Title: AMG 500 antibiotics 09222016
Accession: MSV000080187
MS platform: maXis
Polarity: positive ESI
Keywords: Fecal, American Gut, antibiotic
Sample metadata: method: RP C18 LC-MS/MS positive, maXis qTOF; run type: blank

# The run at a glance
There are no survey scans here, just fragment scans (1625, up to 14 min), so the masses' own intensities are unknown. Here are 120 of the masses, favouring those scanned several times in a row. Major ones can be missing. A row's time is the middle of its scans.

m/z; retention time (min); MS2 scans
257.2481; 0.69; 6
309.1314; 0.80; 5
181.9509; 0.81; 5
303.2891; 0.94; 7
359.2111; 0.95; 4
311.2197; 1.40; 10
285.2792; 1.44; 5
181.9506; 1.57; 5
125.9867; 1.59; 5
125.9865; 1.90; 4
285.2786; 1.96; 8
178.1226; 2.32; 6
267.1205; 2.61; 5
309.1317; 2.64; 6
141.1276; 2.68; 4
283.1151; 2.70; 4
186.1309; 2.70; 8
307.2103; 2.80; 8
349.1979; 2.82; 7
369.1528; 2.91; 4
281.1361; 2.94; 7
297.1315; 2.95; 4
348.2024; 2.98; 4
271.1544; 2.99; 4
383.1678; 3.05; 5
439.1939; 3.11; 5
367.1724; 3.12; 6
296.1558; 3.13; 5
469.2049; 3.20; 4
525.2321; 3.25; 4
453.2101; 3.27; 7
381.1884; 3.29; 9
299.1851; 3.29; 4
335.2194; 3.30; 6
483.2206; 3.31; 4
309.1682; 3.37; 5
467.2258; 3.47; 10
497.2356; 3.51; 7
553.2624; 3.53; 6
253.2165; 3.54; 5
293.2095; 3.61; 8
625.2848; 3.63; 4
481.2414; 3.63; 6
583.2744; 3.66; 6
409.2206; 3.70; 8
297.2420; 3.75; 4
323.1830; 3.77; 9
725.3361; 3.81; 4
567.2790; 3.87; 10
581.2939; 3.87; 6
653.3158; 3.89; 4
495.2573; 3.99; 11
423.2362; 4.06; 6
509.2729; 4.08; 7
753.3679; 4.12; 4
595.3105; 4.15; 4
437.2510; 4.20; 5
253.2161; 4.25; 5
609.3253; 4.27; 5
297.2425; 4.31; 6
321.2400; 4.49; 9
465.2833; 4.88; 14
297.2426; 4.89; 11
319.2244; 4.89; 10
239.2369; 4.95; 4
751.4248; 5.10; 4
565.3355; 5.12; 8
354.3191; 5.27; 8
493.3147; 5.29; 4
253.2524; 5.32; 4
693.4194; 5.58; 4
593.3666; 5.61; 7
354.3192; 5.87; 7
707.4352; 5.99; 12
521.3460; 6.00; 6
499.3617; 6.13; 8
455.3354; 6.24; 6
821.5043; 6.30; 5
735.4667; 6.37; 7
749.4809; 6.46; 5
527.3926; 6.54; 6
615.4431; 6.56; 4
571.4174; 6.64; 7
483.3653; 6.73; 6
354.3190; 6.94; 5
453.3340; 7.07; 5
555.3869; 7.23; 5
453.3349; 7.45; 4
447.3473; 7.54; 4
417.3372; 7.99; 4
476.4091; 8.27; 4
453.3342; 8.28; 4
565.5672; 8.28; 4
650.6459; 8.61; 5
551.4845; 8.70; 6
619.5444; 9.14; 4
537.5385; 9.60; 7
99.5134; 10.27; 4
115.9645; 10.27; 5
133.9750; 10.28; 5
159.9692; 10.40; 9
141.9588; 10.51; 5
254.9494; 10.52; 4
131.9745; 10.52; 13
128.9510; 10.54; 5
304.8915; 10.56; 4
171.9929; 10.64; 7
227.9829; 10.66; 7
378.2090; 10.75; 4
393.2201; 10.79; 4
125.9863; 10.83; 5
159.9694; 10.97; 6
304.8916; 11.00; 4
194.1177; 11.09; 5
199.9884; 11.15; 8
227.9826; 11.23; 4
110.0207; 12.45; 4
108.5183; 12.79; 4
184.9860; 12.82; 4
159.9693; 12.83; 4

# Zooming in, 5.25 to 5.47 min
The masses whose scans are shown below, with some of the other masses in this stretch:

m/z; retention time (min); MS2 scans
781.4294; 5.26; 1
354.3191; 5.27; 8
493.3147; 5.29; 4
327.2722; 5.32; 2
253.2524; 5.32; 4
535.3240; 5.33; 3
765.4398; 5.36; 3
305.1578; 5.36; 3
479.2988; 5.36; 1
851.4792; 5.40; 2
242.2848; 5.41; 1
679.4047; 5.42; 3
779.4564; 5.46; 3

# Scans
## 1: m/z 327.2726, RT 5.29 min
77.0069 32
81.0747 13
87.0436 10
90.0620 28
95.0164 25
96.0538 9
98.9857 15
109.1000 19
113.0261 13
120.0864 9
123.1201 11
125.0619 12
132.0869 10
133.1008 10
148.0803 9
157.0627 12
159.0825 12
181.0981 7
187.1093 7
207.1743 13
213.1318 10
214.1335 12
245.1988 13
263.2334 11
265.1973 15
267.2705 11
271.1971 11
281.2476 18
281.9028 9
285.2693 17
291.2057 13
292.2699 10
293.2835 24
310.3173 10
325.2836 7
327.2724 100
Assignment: Precursor loses H2S to 293.2835. Small ions: 87.0436 C4H7O2+.

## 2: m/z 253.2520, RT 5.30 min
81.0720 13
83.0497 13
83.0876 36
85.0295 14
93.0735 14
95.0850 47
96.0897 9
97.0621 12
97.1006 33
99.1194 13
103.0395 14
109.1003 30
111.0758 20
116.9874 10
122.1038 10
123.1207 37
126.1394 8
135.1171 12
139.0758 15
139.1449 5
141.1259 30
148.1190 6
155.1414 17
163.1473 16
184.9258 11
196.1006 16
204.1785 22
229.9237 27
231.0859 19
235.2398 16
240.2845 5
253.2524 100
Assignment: The ion is C17H33O+.

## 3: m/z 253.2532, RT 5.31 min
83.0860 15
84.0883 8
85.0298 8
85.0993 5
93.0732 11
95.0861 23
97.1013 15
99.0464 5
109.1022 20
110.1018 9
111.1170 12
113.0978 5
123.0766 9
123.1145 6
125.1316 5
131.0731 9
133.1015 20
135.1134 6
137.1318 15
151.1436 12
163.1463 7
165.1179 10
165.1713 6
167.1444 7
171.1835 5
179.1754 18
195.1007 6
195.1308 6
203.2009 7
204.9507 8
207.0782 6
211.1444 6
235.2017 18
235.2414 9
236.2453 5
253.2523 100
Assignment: The ion is C17H33O+.

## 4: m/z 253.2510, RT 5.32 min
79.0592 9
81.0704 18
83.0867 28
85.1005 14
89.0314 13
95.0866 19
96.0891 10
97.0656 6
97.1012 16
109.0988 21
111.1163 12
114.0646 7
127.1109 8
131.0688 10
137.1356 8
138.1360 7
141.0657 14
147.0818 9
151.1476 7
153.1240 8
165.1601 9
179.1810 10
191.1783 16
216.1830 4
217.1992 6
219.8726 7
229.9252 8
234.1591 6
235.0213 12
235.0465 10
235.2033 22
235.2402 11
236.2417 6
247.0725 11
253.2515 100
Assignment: The ion is C17H33O+. A better scan would help confirm this.

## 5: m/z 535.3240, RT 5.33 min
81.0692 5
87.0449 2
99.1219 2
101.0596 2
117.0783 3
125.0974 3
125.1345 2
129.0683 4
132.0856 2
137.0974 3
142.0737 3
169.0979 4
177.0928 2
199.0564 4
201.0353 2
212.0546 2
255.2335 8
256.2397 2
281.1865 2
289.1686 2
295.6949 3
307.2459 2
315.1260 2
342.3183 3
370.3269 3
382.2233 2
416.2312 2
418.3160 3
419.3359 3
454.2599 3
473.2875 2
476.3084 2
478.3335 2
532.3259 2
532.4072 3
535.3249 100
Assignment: Small ions: 87.0449 C4H7O2+, 81.0692 C6H9+.

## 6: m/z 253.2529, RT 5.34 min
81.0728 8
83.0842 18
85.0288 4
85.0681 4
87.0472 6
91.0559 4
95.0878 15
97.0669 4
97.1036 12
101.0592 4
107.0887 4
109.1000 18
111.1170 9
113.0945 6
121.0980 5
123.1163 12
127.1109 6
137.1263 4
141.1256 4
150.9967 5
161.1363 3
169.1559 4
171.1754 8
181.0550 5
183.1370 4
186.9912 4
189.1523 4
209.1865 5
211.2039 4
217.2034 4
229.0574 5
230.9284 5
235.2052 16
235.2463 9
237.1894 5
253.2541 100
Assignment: The ion is C17H33O+.

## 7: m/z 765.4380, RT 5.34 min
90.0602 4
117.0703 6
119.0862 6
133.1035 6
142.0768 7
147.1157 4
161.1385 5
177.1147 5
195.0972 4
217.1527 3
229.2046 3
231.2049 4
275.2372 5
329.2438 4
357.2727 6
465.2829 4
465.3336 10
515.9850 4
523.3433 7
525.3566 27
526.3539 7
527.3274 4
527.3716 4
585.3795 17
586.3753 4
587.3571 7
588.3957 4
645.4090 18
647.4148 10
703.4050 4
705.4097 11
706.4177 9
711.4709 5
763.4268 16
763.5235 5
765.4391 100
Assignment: Best ion formula, uncertain: C41H65O13+. A better scan would help confirm this.

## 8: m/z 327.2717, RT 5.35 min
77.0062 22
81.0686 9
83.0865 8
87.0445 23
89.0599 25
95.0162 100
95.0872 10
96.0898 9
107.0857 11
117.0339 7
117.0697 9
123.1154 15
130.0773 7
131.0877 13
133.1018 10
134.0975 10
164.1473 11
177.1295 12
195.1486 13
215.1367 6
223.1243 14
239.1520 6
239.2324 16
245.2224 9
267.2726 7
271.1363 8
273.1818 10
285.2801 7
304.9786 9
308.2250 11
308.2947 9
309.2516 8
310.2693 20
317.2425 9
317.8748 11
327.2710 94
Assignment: Small ions: 117.0697 C9H9+, 107.0857 C8H11+, 89.0599 C4H9O2+, 87.0445 C4H7O2+.

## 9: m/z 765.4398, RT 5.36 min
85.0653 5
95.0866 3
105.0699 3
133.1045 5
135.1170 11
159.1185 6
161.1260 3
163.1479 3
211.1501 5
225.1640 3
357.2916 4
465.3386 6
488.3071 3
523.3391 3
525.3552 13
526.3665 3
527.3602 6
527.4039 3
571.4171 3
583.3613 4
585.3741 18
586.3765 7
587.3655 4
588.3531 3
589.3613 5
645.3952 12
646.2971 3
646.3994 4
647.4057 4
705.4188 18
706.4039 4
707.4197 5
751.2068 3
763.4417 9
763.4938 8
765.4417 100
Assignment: Best ion formula, uncertain: C41H65O13+. A better scan would help confirm this.

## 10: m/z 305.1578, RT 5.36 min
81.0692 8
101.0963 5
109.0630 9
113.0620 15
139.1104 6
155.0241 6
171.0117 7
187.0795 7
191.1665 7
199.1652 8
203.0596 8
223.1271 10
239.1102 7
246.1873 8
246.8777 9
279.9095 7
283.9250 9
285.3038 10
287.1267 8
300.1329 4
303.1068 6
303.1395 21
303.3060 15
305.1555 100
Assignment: Small ions: 101.0963 C6H13O+, 81.0692 C6H9+.

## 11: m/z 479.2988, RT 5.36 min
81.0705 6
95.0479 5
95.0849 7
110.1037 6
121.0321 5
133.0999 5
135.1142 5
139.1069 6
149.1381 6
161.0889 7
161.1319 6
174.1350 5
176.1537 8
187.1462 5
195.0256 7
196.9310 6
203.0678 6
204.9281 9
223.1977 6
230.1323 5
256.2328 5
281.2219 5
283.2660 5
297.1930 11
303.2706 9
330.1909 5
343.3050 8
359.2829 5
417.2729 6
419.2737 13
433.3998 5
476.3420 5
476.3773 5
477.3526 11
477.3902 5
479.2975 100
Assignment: Best ion formula, uncertain: C25H44NaO7+.

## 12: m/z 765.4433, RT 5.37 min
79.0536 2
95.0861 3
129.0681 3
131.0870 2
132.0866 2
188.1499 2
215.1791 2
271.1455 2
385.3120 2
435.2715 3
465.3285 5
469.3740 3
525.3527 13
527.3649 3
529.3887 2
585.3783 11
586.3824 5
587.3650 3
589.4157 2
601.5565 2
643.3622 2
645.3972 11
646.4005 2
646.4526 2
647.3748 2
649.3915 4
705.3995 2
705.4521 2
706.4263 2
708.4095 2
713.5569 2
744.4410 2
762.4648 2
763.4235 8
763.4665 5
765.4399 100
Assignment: Best ion formula, uncertain: C41H65O13+.

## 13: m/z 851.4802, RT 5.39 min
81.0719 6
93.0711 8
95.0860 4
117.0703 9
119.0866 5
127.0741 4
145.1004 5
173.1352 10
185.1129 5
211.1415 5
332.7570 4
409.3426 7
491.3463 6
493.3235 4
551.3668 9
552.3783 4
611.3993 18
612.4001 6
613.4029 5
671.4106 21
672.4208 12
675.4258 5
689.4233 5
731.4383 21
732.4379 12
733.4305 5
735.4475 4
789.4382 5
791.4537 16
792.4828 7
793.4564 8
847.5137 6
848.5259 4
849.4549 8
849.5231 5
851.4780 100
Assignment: Precursor loses C6H10O5 to 689.4233. Small ions: 145.1004 C11H13+, 117.0703 C9H9+, 95.0860 C7H11+.

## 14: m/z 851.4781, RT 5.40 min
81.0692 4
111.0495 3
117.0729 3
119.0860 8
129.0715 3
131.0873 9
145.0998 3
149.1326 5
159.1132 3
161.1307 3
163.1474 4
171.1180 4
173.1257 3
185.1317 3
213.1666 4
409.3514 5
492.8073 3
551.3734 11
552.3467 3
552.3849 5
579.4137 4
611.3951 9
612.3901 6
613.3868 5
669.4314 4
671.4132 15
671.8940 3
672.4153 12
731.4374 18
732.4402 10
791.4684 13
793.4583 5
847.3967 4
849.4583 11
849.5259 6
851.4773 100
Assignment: Precursor loses C6H12O6 to 671.4132. Small ions: 163.1474 C12H19+, 149.1326 C11H17+, 119.0860 C9H11+, 81.0692 C6H9+.

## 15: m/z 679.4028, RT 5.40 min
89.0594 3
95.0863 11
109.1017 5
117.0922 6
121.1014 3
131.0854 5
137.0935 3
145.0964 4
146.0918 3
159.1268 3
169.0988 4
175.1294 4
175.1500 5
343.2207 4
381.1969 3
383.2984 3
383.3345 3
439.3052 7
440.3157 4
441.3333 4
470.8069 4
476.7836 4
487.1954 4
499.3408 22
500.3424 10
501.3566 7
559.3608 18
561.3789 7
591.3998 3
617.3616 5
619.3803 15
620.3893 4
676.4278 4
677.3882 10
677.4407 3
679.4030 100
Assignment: Best ion formula, uncertain: C37H59O11+. A better scan would help confirm this.

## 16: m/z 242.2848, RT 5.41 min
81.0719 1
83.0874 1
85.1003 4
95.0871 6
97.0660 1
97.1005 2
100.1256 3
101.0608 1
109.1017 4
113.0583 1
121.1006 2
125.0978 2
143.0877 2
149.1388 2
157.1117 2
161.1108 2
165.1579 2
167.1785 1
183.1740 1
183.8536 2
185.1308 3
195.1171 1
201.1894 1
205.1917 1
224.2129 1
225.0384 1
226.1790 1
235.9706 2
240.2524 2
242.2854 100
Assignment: Best ion formula, uncertain: C16H36N+.

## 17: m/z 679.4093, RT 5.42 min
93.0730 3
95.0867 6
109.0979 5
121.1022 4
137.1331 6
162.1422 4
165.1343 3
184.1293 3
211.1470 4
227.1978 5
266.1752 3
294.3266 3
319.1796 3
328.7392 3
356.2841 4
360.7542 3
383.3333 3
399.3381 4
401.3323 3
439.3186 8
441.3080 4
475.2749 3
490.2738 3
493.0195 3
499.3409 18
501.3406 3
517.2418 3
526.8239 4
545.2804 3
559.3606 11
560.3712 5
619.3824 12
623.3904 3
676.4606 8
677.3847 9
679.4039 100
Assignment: Best ion formula, uncertain: C37H59O11+. A better scan would help confirm this.

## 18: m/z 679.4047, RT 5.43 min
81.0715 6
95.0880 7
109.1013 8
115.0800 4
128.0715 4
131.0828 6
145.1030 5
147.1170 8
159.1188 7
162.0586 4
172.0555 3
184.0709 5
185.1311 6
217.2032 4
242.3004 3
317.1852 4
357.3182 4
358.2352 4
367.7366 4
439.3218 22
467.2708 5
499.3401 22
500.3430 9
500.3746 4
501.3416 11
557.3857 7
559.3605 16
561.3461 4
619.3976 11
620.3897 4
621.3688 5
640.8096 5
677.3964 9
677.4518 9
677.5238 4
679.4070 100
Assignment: Best ion formula, uncertain: C37H59O11+.

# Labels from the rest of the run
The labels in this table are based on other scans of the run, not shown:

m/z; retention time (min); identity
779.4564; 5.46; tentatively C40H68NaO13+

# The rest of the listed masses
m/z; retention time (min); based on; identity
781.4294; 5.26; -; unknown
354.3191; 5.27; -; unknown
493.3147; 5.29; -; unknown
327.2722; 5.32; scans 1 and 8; unknown
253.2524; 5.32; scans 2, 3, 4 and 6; probably C17H33O+
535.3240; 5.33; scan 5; unknown
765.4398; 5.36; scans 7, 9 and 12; tentatively C41H65O13+
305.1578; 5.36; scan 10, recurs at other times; unknown (perhaps background, or a peak's tail)
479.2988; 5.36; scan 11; tentatively C25H44NaO7+
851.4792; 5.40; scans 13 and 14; unknown
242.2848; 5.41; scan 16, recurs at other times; tentatively C16H36N+ (perhaps background, or a peak's tail)
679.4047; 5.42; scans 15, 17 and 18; tentatively C37H59O11+